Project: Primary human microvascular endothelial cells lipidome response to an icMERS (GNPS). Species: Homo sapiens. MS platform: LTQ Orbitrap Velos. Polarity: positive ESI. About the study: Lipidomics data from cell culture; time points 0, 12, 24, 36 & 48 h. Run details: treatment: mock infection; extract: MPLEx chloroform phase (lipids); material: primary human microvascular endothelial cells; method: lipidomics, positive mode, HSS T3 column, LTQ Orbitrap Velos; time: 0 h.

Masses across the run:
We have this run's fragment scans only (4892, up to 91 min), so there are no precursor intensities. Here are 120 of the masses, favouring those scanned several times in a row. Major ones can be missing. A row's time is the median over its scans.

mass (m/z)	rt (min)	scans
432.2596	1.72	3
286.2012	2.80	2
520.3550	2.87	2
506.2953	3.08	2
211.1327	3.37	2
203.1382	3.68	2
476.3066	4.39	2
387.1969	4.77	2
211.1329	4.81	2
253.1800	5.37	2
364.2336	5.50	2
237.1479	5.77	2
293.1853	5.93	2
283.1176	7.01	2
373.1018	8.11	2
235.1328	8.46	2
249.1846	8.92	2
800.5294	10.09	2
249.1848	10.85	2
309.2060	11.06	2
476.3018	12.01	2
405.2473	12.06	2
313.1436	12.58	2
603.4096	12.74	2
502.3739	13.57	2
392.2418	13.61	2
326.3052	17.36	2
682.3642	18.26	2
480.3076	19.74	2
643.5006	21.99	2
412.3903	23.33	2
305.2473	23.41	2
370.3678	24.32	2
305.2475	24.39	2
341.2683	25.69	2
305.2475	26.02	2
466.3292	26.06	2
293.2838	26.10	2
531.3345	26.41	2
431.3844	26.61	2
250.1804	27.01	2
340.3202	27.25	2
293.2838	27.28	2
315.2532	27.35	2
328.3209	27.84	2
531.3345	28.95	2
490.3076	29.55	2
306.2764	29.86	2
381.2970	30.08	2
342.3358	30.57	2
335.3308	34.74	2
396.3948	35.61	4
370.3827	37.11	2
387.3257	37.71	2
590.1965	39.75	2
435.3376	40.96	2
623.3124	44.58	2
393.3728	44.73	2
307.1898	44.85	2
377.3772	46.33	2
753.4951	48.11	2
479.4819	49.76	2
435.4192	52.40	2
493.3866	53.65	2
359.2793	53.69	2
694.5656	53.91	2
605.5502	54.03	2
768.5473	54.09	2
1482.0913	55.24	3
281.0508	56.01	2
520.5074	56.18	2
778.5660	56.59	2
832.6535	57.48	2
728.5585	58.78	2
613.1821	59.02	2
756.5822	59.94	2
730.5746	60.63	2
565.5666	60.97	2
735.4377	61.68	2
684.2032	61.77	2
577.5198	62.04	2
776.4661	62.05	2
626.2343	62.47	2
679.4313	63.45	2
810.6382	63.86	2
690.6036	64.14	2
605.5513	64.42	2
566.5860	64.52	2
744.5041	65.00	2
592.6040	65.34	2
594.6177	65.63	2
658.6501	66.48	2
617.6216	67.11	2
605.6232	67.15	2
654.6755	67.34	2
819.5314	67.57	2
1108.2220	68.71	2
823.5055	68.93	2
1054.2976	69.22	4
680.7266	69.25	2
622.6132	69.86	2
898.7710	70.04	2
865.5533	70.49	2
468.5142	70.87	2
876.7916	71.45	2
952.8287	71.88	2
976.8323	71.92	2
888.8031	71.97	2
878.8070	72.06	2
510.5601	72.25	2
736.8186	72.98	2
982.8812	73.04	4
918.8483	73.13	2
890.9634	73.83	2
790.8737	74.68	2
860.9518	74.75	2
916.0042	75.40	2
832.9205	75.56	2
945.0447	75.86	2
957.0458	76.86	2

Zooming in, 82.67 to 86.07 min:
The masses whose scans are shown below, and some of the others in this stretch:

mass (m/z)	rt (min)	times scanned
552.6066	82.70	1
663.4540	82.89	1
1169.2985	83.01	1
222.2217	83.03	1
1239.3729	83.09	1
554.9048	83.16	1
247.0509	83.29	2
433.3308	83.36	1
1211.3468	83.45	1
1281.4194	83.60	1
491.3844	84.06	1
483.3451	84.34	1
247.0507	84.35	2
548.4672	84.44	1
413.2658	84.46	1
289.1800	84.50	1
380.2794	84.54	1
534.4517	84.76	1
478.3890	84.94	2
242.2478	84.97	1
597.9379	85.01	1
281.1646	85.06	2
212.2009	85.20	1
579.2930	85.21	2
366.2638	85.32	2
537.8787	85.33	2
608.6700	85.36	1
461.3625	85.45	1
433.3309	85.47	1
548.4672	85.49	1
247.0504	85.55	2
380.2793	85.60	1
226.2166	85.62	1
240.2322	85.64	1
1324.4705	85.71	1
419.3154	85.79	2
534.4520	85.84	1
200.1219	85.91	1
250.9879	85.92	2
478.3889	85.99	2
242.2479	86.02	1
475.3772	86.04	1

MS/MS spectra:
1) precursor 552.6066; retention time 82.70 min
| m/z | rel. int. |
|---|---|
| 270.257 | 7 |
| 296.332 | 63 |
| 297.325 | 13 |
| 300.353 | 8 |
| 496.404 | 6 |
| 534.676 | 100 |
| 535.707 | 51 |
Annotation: Likely inorganic or metal-containing ion. A better scan would help confirm this.

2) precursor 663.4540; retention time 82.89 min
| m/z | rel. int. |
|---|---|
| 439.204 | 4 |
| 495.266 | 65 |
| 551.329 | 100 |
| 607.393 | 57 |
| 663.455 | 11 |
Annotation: [M+H]+ of C42H63O4P; probably Tris(2,4-di-tert-butylphenyl)phosphate, CC(C)(C)c1ccc(OP(=O)(Oc2ccc(C(C)(C)C)cc2C(C)(C)C)Oc2ccc(C(C)(C)C)cc2C(C)(C)C)c(C(C)(C)C)c1 or a near isomer.
Peak formulas, by exact mass:
663.455 precursor
607.393 C38H56O4P+ (C4H8 lost)
551.329 C34H48O4P+ (C8H16 lost)
495.266 C30H40O4P+ (C12H24 lost)
439.204 C26H32O4P+
Ranked candidates for C42H63O4P [M+H]+:
Tris(2,4-di-tert-butylphenyl)phosphate, CC(C)(C)c1ccc(OP(=O)(Oc2ccc(C(C)(C)C)cc2C(C)(C)C)Oc2ccc(C(C)(C)C)cc2C(C)(C)C)c(C(C)(C)C)c1: 43%
tris(3,5-ditert-butylphenyl) phosphate, CC(C)(C)c1cc(OP(=O)(Oc2cc(C(C)(C)C)cc(C(C)(C)C)c2)Oc2cc(C(C)(C)C)cc(C(C)(C)C)c2)cc(C(C)(C)C)c1: 4%
not listed: 53%

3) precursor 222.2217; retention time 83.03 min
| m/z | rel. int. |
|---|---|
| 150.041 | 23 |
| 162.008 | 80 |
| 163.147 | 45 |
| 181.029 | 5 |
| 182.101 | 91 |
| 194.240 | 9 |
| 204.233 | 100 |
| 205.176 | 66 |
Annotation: Ion formula probably C15H28N+. Some main peaks are unassigned, so the spectrum may be mixed.

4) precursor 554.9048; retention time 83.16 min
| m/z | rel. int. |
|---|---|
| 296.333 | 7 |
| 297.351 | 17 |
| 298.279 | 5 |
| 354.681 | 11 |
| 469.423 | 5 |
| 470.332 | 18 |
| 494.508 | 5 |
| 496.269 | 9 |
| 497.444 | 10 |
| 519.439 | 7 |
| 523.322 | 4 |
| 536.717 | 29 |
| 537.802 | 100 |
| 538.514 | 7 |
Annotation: Likely inorganic or metal-containing ion. A better scan would help confirm this.

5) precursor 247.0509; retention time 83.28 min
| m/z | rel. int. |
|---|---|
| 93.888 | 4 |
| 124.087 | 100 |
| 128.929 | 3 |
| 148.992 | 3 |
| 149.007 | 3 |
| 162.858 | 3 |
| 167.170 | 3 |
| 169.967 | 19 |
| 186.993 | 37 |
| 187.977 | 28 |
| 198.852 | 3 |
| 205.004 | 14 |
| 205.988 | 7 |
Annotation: Losses from the precursor: C3H6 to 205.004, C3H9N to 187.977. Low-mass fragments fit 124.087 C6H10N3+.

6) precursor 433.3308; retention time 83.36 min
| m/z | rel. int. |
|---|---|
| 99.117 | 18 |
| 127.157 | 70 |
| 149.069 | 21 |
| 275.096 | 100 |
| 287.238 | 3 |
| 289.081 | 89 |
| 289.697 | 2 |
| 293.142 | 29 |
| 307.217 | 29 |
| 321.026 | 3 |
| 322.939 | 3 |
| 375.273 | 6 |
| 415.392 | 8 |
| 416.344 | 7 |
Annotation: Ion formula probably C27H45O4+. A better scan would help confirm this. Some main peaks are unassigned, so the spectrum may be mixed.

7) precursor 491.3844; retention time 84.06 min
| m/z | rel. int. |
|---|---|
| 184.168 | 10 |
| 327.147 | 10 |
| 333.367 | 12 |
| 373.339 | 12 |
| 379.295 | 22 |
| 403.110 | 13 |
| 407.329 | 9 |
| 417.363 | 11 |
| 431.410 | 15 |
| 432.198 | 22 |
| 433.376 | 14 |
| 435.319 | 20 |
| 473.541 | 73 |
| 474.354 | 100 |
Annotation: Ion formula probably C29H51N2O4+.

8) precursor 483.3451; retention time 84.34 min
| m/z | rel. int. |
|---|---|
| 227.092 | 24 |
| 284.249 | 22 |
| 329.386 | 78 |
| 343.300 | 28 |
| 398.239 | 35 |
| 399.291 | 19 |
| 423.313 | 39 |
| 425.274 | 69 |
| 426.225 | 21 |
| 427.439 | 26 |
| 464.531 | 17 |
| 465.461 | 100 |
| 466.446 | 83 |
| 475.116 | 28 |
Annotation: Ion formula probably C29H48NaO4+. This ion alone may not settle the call.

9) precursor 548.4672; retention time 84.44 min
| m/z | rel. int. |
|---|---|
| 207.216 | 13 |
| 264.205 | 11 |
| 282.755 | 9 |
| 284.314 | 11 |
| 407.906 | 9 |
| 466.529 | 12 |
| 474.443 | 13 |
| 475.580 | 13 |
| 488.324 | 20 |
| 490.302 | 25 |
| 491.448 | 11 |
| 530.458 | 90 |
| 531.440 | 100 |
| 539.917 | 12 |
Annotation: Ion formula C34H62NO4+; adduct and structure open.
Peak formulas, by exact mass:
531.440 C34H59O4+ (NH3 lost)
530.458 C34H60NO3+ (H2O lost)
491.448 C32H59O3+ (C2H3NO lost)
474.443 C32H58O2+•

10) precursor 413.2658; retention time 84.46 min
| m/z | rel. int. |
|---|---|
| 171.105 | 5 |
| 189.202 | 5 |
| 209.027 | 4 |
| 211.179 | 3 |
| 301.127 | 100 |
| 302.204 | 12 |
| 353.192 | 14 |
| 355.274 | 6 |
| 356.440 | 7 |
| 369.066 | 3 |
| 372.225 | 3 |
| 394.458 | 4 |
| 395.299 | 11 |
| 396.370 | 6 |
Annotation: Ion formula C24H38NaO4+; adduct and structure open. This ion alone may not settle the call. Some main peaks are unassigned, so the spectrum may be mixed.

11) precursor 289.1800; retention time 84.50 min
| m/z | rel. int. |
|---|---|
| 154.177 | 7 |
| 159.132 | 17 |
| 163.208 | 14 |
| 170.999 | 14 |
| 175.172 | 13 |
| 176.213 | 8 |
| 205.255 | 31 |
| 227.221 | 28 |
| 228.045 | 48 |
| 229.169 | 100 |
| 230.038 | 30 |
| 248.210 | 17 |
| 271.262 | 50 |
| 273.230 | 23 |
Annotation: Ion formula probably C18H25O3+. A better scan would help confirm this. Some main peaks are unassigned, so the spectrum may be mixed.

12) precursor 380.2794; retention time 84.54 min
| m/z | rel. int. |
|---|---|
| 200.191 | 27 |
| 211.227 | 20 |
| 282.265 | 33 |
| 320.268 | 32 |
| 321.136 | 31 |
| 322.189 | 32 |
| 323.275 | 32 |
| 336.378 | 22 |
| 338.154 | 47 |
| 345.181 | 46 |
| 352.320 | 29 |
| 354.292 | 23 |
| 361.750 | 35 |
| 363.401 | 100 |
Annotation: Ion formula probably C22H38NO4+. Some main peaks are unassigned, so the spectrum may be mixed.

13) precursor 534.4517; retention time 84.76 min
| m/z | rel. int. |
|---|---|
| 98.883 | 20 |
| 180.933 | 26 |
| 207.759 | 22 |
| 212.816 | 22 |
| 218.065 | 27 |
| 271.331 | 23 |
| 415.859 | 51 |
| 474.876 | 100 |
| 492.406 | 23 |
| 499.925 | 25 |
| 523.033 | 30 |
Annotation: Ion formula probably C33H60NO4+.

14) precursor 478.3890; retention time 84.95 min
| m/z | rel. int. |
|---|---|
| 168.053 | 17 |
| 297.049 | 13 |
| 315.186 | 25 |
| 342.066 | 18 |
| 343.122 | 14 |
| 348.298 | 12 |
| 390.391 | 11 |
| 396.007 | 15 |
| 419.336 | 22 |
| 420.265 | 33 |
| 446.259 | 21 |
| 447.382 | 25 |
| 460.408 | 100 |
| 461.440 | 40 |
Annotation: Ion formula probably C29H52NO4+. Some main peaks are unassigned, so the spectrum may be mixed.

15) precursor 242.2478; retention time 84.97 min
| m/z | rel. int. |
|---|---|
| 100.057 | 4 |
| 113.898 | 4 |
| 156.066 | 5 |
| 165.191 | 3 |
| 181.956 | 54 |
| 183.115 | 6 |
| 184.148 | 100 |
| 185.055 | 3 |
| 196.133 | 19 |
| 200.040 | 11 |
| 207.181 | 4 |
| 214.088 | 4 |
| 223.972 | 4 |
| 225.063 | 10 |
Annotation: Ion formula probably C15H32NO+. Some main peaks are unassigned, so the spectrum may be mixed.

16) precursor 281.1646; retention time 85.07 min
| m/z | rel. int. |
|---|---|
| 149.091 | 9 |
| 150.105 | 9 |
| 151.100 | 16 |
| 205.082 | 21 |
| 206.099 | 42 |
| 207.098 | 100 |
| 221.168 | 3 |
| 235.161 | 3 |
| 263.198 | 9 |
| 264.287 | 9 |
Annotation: Ion formula probably C18H21N2O+. A better scan would help confirm this. Some main peaks are unassigned, so the spectrum may be mixed.

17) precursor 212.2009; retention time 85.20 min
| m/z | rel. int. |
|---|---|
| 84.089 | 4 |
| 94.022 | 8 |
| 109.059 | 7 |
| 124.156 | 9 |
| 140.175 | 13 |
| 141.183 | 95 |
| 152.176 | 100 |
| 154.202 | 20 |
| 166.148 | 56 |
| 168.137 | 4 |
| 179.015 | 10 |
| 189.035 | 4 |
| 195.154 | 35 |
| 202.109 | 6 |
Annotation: Ion formula probably C13H26NO+. Some main peaks are unassigned, so the spectrum may be mixed.

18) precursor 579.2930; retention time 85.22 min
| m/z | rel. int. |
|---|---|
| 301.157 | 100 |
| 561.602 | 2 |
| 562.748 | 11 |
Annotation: Ion formula probably C32H44NaO8+.
Peak formulas, by exact mass:
301.157 C20H22NaO+

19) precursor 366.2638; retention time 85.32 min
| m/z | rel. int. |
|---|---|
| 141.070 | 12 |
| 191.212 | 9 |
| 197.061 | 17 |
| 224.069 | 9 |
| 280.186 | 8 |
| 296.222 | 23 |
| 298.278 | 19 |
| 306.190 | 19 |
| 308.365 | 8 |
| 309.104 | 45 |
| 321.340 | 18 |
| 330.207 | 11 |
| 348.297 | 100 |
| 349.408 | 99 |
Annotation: Ion formula probably C21H36NO4+. A better scan would help confirm this. Some main peaks are unassigned, so the spectrum may be mixed.

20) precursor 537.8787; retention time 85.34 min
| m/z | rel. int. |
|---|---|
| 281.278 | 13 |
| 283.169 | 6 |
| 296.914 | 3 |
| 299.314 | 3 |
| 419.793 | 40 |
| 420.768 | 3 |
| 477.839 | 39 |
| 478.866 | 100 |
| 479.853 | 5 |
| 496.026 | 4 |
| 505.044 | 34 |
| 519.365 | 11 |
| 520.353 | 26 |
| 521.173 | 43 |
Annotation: Likely inorganic or metal-containing ion. A better scan would help confirm this.

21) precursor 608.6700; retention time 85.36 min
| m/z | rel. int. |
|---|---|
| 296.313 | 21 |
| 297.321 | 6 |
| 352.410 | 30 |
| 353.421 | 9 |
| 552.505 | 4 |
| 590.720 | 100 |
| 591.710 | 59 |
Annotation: Likely inorganic or metal-containing ion.

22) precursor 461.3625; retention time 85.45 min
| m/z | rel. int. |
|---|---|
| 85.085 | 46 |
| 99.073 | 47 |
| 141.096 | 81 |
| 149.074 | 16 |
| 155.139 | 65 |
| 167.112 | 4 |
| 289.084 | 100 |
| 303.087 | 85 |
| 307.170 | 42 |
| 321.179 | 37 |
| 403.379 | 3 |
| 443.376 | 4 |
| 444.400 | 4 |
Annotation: Ion formula probably C29H49O4+. This ion alone may not settle the call. Some main peaks are unassigned, so the spectrum may be mixed.

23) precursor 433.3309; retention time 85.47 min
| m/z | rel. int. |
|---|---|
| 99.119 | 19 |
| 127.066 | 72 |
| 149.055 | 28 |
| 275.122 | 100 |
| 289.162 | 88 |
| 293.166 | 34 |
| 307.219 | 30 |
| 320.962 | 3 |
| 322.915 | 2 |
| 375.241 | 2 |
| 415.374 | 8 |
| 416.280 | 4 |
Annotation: Ion formula probably C27H45O4+. A better scan would help confirm this. Some main peaks are unassigned, so the spectrum may be mixed.

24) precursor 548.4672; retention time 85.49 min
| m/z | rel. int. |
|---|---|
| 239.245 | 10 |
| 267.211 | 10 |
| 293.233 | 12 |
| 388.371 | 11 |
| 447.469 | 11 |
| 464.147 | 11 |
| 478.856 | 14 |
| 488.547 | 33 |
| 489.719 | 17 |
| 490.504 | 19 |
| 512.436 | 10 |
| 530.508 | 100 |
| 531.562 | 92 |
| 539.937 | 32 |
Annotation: Ion formula probably C34H62NO4+. A better scan would help confirm this. Some main peaks are unassigned, so the spectrum may be mixed.

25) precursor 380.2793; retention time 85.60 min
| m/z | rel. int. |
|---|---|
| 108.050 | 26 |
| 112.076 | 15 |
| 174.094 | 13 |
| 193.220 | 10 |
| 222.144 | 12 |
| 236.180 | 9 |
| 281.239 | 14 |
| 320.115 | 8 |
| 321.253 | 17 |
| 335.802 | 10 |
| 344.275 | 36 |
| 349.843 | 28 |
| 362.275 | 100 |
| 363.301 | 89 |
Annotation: Ion formula probably C22H38NO4+. Some main peaks are unassigned, so the spectrum may be mixed.

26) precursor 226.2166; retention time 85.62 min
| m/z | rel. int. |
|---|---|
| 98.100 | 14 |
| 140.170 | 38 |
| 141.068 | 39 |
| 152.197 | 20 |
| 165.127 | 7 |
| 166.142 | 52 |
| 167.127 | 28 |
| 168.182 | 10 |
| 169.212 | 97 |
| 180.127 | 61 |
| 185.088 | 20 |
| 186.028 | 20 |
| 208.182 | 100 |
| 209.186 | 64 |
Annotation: Ion formula probably C14H28NO+. Some main peaks are unassigned, so the spectrum may be mixed.

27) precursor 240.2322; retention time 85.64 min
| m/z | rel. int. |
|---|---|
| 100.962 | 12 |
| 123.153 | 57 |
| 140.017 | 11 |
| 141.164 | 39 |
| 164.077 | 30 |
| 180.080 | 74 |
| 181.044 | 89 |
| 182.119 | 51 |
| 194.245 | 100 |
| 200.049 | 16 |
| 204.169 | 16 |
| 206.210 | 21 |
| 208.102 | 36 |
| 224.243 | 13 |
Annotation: Ion formula probably C15H30NO+. A better scan would help confirm this. Some main peaks are unassigned, so the spectrum may be mixed.

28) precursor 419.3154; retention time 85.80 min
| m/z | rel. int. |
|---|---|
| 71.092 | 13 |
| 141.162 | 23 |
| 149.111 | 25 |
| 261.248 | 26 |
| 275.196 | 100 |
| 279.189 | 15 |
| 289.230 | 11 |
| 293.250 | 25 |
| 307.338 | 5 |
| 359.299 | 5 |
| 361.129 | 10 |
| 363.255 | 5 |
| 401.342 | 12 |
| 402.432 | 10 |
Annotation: Ion formula probably C26H43O4+. Some main peaks are unassigned, so the spectrum may be mixed.

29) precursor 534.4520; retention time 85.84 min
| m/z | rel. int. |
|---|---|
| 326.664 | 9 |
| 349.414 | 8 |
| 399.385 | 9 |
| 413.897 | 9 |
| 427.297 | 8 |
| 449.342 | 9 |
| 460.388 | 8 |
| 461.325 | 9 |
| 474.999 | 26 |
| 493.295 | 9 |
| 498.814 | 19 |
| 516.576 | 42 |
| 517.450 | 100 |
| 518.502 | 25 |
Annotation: Ion formula probably C33H60NO4+.

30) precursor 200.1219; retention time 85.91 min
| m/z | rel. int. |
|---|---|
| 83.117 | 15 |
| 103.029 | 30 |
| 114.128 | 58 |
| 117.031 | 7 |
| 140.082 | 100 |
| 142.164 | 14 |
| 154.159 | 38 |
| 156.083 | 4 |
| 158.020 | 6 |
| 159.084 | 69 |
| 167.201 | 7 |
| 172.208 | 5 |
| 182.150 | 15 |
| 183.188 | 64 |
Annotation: Low-mass fragments fit 114.128 C7H16N+.

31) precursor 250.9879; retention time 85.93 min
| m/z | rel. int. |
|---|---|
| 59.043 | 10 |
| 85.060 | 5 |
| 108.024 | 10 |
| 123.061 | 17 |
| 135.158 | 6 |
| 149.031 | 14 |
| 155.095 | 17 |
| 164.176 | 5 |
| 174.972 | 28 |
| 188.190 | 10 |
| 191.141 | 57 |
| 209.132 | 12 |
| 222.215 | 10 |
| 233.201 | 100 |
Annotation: Likely inorganic or metal-containing ion. A better scan would help confirm this.

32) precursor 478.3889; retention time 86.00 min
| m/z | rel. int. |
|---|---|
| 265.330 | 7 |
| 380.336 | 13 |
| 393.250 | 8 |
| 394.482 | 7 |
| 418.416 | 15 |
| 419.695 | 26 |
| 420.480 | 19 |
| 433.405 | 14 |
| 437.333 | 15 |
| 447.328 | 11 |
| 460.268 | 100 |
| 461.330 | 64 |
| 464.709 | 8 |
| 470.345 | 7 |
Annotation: Ion formula probably C29H52NO4+. Some main peaks are unassigned, so the spectrum may be mixed.

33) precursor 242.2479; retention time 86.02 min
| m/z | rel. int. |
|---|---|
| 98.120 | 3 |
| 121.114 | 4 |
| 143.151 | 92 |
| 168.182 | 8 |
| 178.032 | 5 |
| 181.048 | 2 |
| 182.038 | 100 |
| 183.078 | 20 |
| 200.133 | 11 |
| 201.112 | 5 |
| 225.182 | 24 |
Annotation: Ion formula probably C15H32NO+. A better scan would help confirm this. Some main peaks are unassigned, so the spectrum may be mixed.

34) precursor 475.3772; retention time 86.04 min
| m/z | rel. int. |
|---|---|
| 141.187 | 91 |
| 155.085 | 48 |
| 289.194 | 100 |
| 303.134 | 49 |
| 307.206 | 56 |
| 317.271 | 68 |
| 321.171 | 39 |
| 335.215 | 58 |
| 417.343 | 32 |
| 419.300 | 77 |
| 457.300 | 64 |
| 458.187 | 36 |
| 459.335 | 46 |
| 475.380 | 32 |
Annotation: Ion formula probably C30H51O4+. A better scan would help confirm this. Some main peaks are unassigned, so the spectrum may be mixed.

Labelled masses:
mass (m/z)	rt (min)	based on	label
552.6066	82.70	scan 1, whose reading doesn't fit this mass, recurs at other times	not assigned (perhaps background, or a peak's tail)
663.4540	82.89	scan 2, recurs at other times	likely Tris(2,4-di-tert-butylphenyl)phosphate or an isomer, C42H63O4P [M+H]+, usually a lab contaminant (perhaps background, or a peak's tail)
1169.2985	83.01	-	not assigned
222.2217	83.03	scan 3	tentatively C15H28N+ (the spectrum may be mixed)
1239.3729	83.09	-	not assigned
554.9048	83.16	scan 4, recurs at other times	probably an inorganic or metal-containing ion (perhaps background, or a peak's tail)
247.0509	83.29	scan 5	not assigned
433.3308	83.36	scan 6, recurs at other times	tentatively C27H45O4+ (the spectrum may be mixed) (perhaps background, or a peak's tail)
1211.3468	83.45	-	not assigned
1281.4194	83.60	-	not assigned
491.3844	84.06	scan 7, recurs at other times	tentatively C29H51N2O4+ (perhaps background, or a peak's tail)
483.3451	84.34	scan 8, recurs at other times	tentatively C29H48NaO4+ (perhaps background, or a peak's tail)
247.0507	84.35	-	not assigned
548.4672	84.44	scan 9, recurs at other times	C34H62NO4+ (perhaps background, or a peak's tail)
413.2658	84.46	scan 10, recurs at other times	probably C24H38NaO4+ (the spectrum may be mixed) (perhaps background, or a peak's tail)
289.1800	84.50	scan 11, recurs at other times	tentatively C18H25O3+ (the spectrum may be mixed) (perhaps background, or a peak's tail)
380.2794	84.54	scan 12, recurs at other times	tentatively C22H38NO4+ (the spectrum may be mixed) (perhaps background, or a peak's tail)
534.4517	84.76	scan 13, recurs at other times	tentatively C33H60NO4+ (perhaps background, or a peak's tail)
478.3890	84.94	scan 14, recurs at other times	tentatively C29H52NO4+ (the spectrum may be mixed) (perhaps background, or a peak's tail)
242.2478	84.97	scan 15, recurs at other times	tentatively C15H32NO+ (the spectrum may be mixed) (perhaps background, or a peak's tail)
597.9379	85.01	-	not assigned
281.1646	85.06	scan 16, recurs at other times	tentatively C18H21N2O+ (the spectrum may be mixed) (perhaps background, or a peak's tail)
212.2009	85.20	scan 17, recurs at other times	tentatively C13H26NO+ (the spectrum may be mixed) (perhaps background, or a peak's tail)
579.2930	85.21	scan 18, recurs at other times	tentatively C32H44NaO8+ (perhaps background, or a peak's tail)
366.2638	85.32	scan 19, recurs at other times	tentatively C21H36NO4+ (the spectrum may be mixed) (perhaps background, or a peak's tail)
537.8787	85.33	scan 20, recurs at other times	probably an inorganic or metal-containing ion (perhaps background, or a peak's tail)
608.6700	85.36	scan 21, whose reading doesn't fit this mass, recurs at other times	not assigned (perhaps background, or a peak's tail)
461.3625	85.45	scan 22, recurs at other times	tentatively C29H49O4+ (the spectrum may be mixed) (perhaps background, or a peak's tail)
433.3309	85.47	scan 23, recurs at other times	tentatively C27H45O4+ (the spectrum may be mixed) (perhaps background, or a peak's tail)
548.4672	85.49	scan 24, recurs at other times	tentatively C34H62NO4+ (the spectrum may be mixed) (perhaps background, or a peak's tail)
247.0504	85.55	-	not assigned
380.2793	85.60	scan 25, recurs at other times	tentatively C22H38NO4+ (the spectrum may be mixed) (perhaps background, or a peak's tail)
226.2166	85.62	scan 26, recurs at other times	tentatively C14H28NO+ (the spectrum may be mixed) (perhaps background, or a peak's tail)
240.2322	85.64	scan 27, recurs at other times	tentatively C15H30NO+ (the spectrum may be mixed) (perhaps background, or a peak's tail)
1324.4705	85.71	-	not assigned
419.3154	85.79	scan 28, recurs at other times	tentatively C26H43O4+ (the spectrum may be mixed) (perhaps background, or a peak's tail)
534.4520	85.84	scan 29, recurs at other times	tentatively C33H60NO4+ (perhaps background, or a peak's tail)
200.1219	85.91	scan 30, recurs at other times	not assigned (perhaps background, or a peak's tail)
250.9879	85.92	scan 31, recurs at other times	probably an inorganic or metal-containing ion (perhaps background, or a peak's tail)
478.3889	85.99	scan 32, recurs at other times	tentatively C29H52NO4+ (the spectrum may be mixed) (perhaps background, or a peak's tail)
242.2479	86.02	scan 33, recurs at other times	tentatively C15H32NO+ (the spectrum may be mixed) (perhaps background, or a peak's tail)
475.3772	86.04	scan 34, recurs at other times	tentatively C30H51O4+ (the spectrum may be mixed) (perhaps background, or a peak's tail)